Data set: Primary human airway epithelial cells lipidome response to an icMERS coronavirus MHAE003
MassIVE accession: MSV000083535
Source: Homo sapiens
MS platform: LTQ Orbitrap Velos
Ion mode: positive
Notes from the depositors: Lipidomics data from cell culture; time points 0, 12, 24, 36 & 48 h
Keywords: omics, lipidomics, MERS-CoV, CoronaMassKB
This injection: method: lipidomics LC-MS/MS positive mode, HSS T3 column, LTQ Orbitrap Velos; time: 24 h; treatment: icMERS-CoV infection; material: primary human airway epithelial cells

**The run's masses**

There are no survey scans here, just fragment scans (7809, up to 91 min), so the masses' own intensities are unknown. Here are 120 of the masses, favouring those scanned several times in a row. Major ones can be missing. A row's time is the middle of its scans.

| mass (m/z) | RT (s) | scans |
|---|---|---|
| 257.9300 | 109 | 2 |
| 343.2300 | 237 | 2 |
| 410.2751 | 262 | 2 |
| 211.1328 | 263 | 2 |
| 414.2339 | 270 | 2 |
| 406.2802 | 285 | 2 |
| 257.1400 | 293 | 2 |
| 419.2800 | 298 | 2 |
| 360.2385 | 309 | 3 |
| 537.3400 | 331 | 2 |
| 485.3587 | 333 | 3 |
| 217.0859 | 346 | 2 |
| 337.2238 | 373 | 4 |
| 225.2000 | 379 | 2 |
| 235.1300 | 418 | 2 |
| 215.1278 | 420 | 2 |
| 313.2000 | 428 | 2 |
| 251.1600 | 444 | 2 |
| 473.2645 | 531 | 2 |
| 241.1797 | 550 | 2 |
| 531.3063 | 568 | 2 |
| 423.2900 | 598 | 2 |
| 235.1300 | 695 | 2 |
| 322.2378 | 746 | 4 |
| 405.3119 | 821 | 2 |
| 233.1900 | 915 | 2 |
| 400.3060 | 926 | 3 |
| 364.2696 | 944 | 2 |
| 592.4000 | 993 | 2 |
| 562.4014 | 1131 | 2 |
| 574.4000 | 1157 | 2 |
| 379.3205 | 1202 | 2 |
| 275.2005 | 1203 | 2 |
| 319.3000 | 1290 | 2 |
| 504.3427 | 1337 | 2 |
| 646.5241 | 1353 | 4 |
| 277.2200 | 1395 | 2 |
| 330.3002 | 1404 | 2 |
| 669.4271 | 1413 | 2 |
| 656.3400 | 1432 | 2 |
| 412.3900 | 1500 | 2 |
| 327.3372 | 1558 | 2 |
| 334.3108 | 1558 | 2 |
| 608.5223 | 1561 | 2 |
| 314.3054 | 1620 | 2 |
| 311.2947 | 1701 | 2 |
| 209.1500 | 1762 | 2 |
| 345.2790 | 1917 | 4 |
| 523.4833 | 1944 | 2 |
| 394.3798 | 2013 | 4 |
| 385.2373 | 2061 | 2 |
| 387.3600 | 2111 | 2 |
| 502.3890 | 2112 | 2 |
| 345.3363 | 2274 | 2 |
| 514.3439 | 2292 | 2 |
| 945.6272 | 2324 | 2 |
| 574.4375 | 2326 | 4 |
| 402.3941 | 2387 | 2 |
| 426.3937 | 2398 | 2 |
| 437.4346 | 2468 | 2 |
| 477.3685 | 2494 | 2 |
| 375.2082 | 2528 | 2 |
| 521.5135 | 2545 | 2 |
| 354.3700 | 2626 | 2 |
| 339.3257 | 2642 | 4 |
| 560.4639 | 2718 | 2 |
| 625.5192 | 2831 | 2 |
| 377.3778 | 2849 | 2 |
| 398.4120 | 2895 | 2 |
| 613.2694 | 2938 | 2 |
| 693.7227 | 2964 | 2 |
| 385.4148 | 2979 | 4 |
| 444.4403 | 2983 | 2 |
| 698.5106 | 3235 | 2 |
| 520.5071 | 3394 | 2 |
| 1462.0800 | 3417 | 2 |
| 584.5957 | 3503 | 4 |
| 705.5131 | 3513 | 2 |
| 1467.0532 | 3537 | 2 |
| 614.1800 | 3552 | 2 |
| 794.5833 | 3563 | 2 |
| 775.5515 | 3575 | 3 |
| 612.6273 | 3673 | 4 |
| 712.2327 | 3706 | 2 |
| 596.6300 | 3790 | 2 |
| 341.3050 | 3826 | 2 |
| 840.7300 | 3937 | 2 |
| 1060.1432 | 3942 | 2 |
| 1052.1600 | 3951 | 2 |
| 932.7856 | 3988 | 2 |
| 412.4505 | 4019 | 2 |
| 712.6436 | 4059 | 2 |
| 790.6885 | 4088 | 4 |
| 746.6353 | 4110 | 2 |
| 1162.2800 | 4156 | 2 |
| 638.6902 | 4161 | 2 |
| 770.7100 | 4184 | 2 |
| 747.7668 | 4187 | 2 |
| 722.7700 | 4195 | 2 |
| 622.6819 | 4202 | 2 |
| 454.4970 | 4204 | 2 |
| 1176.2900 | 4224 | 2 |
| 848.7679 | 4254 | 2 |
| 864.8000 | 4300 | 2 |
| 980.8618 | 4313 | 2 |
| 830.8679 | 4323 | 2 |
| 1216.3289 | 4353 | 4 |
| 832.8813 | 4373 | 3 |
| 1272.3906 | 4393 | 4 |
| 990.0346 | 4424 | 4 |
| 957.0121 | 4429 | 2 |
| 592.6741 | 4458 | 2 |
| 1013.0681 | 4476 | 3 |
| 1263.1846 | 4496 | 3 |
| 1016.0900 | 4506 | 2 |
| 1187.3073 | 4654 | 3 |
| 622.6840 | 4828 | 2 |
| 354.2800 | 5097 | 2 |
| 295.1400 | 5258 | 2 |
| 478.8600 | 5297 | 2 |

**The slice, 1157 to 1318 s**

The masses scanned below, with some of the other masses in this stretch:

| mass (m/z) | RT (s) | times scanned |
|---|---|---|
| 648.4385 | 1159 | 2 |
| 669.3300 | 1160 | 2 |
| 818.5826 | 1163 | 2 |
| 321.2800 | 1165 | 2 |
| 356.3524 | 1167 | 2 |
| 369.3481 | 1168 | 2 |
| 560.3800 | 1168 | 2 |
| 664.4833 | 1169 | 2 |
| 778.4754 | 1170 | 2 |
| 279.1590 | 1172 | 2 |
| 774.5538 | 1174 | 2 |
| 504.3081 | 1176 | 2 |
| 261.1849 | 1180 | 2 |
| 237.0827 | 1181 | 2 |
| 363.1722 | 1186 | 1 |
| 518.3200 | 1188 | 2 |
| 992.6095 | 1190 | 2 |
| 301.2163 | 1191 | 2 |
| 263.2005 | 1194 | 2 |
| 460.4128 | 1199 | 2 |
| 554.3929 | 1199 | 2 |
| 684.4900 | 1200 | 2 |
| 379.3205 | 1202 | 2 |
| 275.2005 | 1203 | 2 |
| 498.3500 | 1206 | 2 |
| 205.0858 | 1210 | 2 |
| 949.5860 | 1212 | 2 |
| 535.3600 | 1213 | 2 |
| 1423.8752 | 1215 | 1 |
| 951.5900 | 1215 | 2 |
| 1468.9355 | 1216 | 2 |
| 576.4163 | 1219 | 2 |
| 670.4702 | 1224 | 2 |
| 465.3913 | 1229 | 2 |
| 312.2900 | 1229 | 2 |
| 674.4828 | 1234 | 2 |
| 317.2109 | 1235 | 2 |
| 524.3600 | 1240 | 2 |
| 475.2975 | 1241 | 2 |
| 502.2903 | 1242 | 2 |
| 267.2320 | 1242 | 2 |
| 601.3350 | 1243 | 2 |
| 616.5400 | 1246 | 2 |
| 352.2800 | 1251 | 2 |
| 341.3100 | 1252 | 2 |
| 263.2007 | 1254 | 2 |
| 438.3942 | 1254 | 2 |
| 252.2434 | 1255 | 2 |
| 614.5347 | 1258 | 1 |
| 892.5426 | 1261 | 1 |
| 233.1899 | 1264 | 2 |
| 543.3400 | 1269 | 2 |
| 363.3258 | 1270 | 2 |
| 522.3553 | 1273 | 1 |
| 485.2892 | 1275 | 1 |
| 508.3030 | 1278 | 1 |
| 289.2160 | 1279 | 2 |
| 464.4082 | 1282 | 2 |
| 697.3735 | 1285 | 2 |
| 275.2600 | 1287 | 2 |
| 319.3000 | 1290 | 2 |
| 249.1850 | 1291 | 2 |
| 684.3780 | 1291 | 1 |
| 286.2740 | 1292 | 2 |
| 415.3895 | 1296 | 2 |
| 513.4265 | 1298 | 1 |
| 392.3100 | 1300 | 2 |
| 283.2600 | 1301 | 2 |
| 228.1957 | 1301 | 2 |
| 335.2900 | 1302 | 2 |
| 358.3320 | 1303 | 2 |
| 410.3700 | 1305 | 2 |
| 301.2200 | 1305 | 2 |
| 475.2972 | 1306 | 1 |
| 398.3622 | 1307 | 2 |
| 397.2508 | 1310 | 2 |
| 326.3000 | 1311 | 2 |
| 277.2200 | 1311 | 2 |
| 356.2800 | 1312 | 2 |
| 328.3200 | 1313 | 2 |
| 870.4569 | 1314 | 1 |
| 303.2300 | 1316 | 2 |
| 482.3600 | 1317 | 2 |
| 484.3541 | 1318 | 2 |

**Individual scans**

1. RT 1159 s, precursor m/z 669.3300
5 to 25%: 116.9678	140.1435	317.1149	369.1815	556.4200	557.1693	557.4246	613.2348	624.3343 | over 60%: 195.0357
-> Fragments with one fitting formula: 140.1435 C9H18N+. No formula scored well. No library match.

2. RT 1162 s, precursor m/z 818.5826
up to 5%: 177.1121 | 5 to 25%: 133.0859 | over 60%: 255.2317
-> Likely CCCCCCCCCCCCCC(=O)OCCOCCOCCOCCOCCOCCOCCOCCOCCOCCOCCOCCOCCO or a close isomer (C40H80O15, [M+NH4]+). Class: Fatty Acyls.
Peak formulas, by exact mass: 133.0859 C6H13O3+; 255.2317 C16H31O2+

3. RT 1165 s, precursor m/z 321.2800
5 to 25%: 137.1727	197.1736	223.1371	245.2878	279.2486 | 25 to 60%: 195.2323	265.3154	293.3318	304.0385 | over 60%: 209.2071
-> Best ion formula, uncertain: C21H37O2+. This scan alone may not settle the call. Much of the strong signal is not assigned to this ion.

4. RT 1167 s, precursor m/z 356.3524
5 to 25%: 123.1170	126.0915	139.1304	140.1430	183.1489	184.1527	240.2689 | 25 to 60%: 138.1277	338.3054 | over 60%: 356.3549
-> Best ion formula, uncertain: C22H46NO2+. This scan alone may not settle the call.

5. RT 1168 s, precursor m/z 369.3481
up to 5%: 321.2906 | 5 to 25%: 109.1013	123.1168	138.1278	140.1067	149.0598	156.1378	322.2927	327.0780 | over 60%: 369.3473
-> Fragments with one fitting formula: 138.1278 C9H16N+, 123.1168 C9H15+, 109.1013 C8H13+. No formula scored well. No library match.

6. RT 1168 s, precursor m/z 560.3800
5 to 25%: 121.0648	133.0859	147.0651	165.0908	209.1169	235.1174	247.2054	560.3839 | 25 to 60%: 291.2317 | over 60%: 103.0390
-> [M+NH4]+ of C29H50O9; a weak lead is CCCCCCCCCc1ccc(OCCOCCOCCOCCOCCOCCOCC(=O)O)cc1 or something close to it.
Possible structures for C29H50O9 [M+NH4]+ (probability): CCCCCCCCCc1ccc(OCCOCCOCCOCCOCCOCCOCC(=O)O)cc1, p=0.20; CCC(C)CCC(CC)c1ccc(OCCOCCOCCOCCOCCOCCOCC(=O)O)cc1, p=0.06; other, p=0.74
Peak formulas, by exact mass: 103.0390 C4H7O3+; 121.0648 C8H9O+; 133.0859 C6H13O3+; 147.0651 C6H11O4+; 165.0908 C10H13O2+; 209.1169 C12H17O3+; 235.1174 C10H19O6+; 247.2054 C17H27O+; 291.2317 C19H31O2+; 560.3839 C29H54NO9+ (precursor)

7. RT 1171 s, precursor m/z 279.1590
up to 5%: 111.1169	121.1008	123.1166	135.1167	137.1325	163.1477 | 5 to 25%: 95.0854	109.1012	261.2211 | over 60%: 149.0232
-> Likely formula C16H22O4 ([M+H]+, ion C16H23O4+). Class: Benzene and substituted derivatives.
Peak formulas, by exact mass: 95.0854 C7H11+; 109.1012 C8H13+; 123.1166 C9H15+; 137.1325 C10H17+; 149.0232 C8H5O3+

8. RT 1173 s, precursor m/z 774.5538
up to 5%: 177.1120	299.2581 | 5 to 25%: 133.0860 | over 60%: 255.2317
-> [M+NH4]+ of C38H76O14; a weak lead is CCCCCCCCCCCCCC(=O)OCCOCCOCCOCCOCCOCCOCCOCCOCCOCCOCCOCCO or something close to it.
Peak formulas, by exact mass: 133.0860 C6H13O3+; 255.2317 C16H31O2+

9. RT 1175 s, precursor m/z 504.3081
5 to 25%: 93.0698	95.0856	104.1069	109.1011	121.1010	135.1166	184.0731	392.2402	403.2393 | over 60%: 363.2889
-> The ion is C25H47NO7P+. Class: Glycerophospholipids.
Peak formulas, by exact mass: 93.0698 C7H9+; 95.0856 C7H11+; 104.1069 C5H14NO+; 109.1011 C8H13+; 121.1010 C9H13+; 135.1166 C10H15+; 184.0731 C5H15NO4P+; 363.2889 C23H39O3+; 403.2393 C24H36O3P+

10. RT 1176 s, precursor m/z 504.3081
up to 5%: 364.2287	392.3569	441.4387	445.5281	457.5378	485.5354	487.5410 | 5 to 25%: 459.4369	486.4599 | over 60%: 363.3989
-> The ion is C25H47NO7P+. This scan alone may not settle the call. Much of the strong signal is not assigned to this ion.

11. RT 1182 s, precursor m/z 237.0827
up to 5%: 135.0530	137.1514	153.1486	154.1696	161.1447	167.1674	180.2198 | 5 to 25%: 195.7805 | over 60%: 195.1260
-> Reads as inorganic or metal-containing ion. This scan alone may not settle the call.

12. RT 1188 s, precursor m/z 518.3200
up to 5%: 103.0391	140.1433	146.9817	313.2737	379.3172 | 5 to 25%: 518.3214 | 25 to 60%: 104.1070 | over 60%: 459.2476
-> Probably LPC 16:0, C24H50NO7P, as [M+Na]+.
Peak formulas, by exact mass: 104.1070 C5H14NO+; 459.2476 C21H41NaO7P+; 518.3214 C24H50NNaO7P+ (precursor)

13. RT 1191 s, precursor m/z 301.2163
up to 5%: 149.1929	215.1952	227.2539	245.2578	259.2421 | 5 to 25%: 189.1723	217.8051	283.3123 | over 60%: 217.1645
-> The ion is C20H29O2+. This scan alone may not settle the call. Much of the strong signal is not assigned to this ion.

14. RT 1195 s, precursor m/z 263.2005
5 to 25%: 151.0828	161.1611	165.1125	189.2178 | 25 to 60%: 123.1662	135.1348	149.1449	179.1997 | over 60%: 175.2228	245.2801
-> The ion is C17H27O2+. This scan alone may not settle the call. Much of the strong signal is not assigned to this ion.

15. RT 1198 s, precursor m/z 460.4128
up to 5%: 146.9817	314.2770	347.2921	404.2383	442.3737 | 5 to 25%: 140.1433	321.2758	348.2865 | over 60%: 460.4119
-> Best ion formula, uncertain: C30H54NO2+. This scan alone may not settle the call.

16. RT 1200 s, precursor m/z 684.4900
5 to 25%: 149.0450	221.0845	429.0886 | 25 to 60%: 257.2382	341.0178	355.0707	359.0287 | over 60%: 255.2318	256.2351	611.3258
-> Reads as siloxane background ion. This scan alone may not settle the call.

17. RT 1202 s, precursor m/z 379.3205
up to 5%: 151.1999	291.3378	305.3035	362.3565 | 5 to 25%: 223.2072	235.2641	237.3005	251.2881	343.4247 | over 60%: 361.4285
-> The ion is C24H43O3+. This scan alone may not settle the call. Much of the strong signal is not assigned to this ion.

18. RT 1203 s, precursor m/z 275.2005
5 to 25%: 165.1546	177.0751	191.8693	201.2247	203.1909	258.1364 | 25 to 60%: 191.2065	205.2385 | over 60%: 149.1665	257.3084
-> The ion is C18H27O2+. This scan alone may not settle the call. Much of the strong signal is not assigned to this ion.

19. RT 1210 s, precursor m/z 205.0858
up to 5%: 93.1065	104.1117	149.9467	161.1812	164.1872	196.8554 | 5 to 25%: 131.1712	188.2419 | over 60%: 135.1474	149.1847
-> The ion is C12H13O3+. This scan alone may not settle the call. Much of the strong signal is not assigned to this ion.

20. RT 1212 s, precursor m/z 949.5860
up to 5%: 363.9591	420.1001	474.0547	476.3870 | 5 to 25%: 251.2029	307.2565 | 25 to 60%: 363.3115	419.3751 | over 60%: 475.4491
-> Best ion formula, uncertain: C56H87O8P2+. This scan alone may not settle the call.
Possible structures for C28H43O4P [2M+H]+ (probability): bis(2,4-ditert-butylphenyl) hydrogen phosphate, CC(C)(C)c1ccc(OP(=O)(O)Oc2ccc(C(C)(C)C)cc2C(C)(C)C)c(C(C)(C)C)c1, p=0.29; bis(2,6-ditert-butylphenyl) hydrogen phosphate, CC(C)(C)c1cccc(C(C)(C)C)c1OP(=O)(O)Oc1c(C(C)(C)C)cccc1C(C)(C)C, p=0.03; other, p=0.68
Peak formulas, by exact mass: 363.3115 C20H43O5+; 419.3751 C24H51O5+; 475.4491 C32H59O2+

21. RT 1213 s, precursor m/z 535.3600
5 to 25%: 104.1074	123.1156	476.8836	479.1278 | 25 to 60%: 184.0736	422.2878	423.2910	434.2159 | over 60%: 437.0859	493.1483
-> Fragments with one fitting formula: 104.1074 C5H14NO+. No formula scored well. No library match.

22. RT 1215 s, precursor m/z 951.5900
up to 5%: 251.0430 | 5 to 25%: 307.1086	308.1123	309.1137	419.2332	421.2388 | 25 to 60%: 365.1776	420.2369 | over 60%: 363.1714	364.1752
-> Best ion formula, uncertain: C56H87O8P2+. What was isolated is the M+2 isotope of that ion.

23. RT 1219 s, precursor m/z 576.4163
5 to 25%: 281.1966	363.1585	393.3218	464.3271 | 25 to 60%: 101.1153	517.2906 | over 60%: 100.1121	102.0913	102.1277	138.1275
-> Fragments with one fitting formula: 138.1275 C9H16N+, 102.1277 C6H16N+, 100.1121 C6H14N+. No formula scored well. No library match.

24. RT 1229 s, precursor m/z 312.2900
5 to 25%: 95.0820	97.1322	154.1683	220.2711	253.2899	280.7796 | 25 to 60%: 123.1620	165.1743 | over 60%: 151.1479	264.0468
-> The ion is C19H38NO2+. Much of the strong signal is not assigned to this ion.

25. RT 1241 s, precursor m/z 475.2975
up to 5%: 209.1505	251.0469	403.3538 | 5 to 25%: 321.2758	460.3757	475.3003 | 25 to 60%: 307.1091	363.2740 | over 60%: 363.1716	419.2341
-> Likely formula C28H43O4P ([M+H]+, ion C28H44O4P+).
Possible structures for C28H43O4P [M+H]+ (probability): bis(2,4-ditert-butylphenyl) hydrogen phosphate, CC(C)(C)c1ccc(OP(=O)(O)Oc2ccc(C(C)(C)C)cc2C(C)(C)C)c(C(C)(C)C)c1, p=0.42; bis(3,5-ditert-butyl-4-hydroxyphenyl)phosphinic acid, CC(C)(C)c1cc(P(=O)(O)c2cc(C(C)(C)C)c(O)c(C(C)(C)C)c2)cc(C(C)(C)C)c1O, p=0.05; CC(C)(C)c1cc(-c2cc(C(C)(C)C)cc(C(C)(C)C)c2OP(O)O)c(O)c(C(C)(C)C)c1, p=0.04; bis(3,5-ditert-butylphenyl) hydrogen phosphate, CC(C)(C)c1cc(OP(=O)(O)Oc2cc(C(C)(C)C)cc(C(C)(C)C)c2)cc(C(C)(C)C)c1, p=0.03; CC(C)(C)c1cc(OPOc2cc(C(C)(C)C)c(O)c(C(C)(C)C)c2)cc(C(C)(C)C)c1O (in silico), p=0.03; other, p=0.43
Peak formulas, by exact mass: 307.1091 C16H20O4P+; 363.1716 C20H28O4P+; 419.2341 C24H36O4P+; 475.3003 C28H44O4P+ (precursor)

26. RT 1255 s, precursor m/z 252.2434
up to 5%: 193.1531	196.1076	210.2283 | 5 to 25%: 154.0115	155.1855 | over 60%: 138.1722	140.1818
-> The ion is C15H30N3+. This scan alone may not settle the call. Much of the strong signal is not assigned to this ion.

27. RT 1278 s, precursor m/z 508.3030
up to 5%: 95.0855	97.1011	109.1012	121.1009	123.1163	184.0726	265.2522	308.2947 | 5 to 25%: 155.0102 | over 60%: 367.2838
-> The ion is C24H47NO8P+.
Peak formulas, by exact mass: 155.0102 C3H8O5P+; 367.2838 C22H39O4+

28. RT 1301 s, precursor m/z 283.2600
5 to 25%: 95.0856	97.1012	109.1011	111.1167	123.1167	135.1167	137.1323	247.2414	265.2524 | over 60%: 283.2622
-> No formula scored well. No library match.

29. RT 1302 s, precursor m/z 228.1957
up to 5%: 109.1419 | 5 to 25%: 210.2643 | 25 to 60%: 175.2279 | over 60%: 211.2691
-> The ion is C13H26NO2+. Much of the strong signal is not assigned to this ion.

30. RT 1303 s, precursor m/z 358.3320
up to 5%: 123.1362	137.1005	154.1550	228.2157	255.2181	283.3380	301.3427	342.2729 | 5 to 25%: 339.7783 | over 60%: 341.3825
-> Best ion formula, uncertain: C21H44NO3+. This scan alone may not settle the call. Much of the strong signal is not assigned to this ion.

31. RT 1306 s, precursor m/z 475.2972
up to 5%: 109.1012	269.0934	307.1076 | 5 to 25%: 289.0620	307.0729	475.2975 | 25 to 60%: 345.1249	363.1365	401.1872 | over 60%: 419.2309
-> Best ion formula, uncertain: C28H44O4P+. This scan alone may not settle the call. Much of the strong signal is not assigned to this ion.

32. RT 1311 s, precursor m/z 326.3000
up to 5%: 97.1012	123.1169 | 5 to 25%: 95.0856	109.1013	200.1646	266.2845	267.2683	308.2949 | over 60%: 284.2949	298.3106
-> Fragments with one fitting formula: 109.1013 C8H13+, 95.0856 C7H11+. No formula scored well. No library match.

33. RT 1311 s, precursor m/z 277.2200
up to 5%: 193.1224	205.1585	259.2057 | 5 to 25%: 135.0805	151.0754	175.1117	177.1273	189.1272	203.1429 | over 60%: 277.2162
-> No formula scored well. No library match.

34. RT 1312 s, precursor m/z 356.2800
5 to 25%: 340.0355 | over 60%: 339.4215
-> Best ion formula, uncertain: C20H38NO4+. This scan alone may not settle the call. Much of the strong signal is not assigned to this ion.

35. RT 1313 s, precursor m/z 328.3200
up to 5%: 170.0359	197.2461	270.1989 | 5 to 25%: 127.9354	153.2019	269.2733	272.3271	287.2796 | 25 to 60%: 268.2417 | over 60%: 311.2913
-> Best ion formula, uncertain: C20H42NO2+. This scan alone may not settle the call.

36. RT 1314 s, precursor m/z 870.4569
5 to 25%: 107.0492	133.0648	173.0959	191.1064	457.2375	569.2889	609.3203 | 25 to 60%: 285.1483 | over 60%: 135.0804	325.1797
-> Likely formula C54H60O9 ([M+NH4]+, ion C54H64NO9+). Class: Benzene and substituted derivatives.
Possible structures for C54H60O9 [M+NH4]+ (probability): CC1(C)c2ccc(cc2)OCC(O)COc2ccc(cc2)C(C)(C)c2ccc(cc2)OCC(O)COc2ccc(cc2)C(C)(C)c2ccc(cc2)OCC(O)COc2ccc1cc2, p=0.16; CC(C)(c1ccc(O)cc1)c1ccc(OCC(O)COc2ccc(C(C)(C)c3ccc(OCC(O)COc4ccc(C(C)(C)c5ccc(OCC6CO6)cc5)cc4)cc3)cc2)cc1 (in silico), p=0.06; C=C(C)c1ccccc1OCC(O)COc1ccc(C(C)(C)c2ccc(OCC(O)COc3ccc(C(C)(C)c4ccc(OCC(O)COc5ccccc5)cc4)cc3)cc2)cc1 (in silico), p=0.03; other, p=0.75
Peak formulas, by exact mass: 107.0492 C7H7O+; 133.0648 C9H9O+; 135.0804 C9H11O+; 173.0959 C12H13O+; 191.1064 C12H15O2+; 285.1483 C18H21O3+; 325.1797 C21H25O3+; 457.2375 C30H33O4+; 569.2889 C36H41O6+; 609.3203 C39H45O6+

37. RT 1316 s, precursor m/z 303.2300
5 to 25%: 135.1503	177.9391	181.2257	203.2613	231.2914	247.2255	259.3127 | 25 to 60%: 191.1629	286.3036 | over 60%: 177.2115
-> Best ion formula, uncertain: C20H31O2+. This scan alone may not settle the call. Much of the strong signal is not assigned to this ion.

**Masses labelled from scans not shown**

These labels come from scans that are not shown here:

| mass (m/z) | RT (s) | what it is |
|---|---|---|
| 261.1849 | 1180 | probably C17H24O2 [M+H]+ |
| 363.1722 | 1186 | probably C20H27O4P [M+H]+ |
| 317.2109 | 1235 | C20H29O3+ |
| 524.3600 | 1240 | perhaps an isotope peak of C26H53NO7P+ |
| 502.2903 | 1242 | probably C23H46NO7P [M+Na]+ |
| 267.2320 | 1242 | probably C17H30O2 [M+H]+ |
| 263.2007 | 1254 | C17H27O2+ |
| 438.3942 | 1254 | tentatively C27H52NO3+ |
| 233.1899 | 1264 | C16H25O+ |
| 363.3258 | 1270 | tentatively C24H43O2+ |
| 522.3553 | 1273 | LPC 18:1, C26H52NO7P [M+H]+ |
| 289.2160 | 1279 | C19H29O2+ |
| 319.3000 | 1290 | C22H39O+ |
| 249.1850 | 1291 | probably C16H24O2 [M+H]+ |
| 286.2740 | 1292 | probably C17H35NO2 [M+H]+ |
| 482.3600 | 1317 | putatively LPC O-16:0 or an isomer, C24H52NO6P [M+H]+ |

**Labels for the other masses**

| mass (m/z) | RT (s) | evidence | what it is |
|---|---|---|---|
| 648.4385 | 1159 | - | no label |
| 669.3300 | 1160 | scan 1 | no label |
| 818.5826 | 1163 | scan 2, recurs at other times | likely CCCCCCCCCCCCCC(=O)OCCOCCOCCOCCOCCOCCOCCOCCOCCOCCOCCOCCOCCO or an isomer, C40H80O15 [M+NH4]+, usually a lab contaminant (perhaps background, or a peak's tail) |
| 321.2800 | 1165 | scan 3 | tentatively C21H37O2+ (the spectrum may be mixed) |
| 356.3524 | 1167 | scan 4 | tentatively C22H46NO2+ |
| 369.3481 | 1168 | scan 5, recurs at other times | no label (perhaps background, or a peak's tail) |
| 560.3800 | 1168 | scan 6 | tentatively CCCCCCCCCc1ccc(OCCOCCOCCOCCOCCOCCOCC(=O)O)cc1 or an isomer, C29H50O9 [M+NH4]+, usually a lab contaminant |
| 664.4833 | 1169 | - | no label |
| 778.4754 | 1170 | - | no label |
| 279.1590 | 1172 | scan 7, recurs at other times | probably C16H22O4 [M+H]+ (perhaps background, or a peak's tail) |
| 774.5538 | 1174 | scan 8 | tentatively CCCCCCCCCCCCCC(=O)OCCOCCOCCOCCOCCOCCOCCOCCOCCOCCOCCOCCO or an isomer, C38H76O14 [M+NH4]+, usually a lab contaminant |
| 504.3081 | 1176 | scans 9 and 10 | C25H47NO7P+ |
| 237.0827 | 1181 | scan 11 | probably an inorganic or metal-containing ion |
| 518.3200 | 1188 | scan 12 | likely LPC 16:0, C24H50NO7P [M+Na]+ |
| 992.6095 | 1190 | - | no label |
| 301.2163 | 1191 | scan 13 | probably C20H29O2+ (the spectrum may be mixed) |
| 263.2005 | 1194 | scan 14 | probably C17H27O2+ (the spectrum may be mixed) |
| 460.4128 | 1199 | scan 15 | tentatively C30H54NO2+ |
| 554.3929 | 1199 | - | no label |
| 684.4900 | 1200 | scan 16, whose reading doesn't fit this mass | no label |
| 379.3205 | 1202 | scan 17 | probably C24H43O3+ (the spectrum may be mixed) |
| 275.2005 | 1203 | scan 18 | probably C18H27O2+ (the spectrum may be mixed) |
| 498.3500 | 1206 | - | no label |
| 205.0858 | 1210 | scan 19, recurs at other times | probably C12H13O3+ (the spectrum may be mixed) (perhaps background, or a peak's tail) |
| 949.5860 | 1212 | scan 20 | tentatively C56H87O8P2+ |
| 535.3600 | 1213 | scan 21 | no label |
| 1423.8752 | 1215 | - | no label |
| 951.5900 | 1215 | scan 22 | perhaps an isotope peak of C56H87O8P2+ |
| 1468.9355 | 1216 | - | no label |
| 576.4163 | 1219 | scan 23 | no label |
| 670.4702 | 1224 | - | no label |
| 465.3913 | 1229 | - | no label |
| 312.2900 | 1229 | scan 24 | probably C19H38NO2+ (the spectrum may be mixed) |
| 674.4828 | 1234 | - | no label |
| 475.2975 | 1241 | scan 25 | probably C28H43O4P [M+H]+ |
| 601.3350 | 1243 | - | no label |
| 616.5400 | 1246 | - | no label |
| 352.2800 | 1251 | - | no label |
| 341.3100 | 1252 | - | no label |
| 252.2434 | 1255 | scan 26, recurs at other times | probably C15H30N3+ (the spectrum may be mixed) (perhaps background, or a peak's tail) |
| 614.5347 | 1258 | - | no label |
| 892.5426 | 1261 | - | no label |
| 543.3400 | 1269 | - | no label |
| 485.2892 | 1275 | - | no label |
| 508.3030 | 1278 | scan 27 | C24H47NO8P+ |
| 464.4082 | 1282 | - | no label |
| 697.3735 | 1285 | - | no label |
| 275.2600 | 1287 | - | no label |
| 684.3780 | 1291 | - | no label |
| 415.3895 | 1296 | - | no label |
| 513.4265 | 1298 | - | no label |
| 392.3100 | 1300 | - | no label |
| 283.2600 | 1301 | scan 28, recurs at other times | no label (perhaps background, or a peak's tail) |
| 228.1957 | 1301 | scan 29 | probably C13H26NO2+ (the spectrum may be mixed) |
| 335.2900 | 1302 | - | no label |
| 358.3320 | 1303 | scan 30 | tentatively C21H44NO3+ (the spectrum may be mixed) |
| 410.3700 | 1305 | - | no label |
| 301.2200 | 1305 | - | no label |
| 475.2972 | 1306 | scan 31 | tentatively C28H44O4P+ (the spectrum may be mixed) |
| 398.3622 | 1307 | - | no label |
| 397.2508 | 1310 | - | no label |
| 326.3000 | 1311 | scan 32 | no label |
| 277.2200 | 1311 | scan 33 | no label |
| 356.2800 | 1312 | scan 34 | tentatively C20H38NO4+ (the spectrum may be mixed) |
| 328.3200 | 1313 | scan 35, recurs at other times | tentatively C20H42NO2+ (perhaps background, or a peak's tail) |
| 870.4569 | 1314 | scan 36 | probably C54H60O9 [M+NH4]+ |
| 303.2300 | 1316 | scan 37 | tentatively C20H31O2+ (the spectrum may be mixed) |
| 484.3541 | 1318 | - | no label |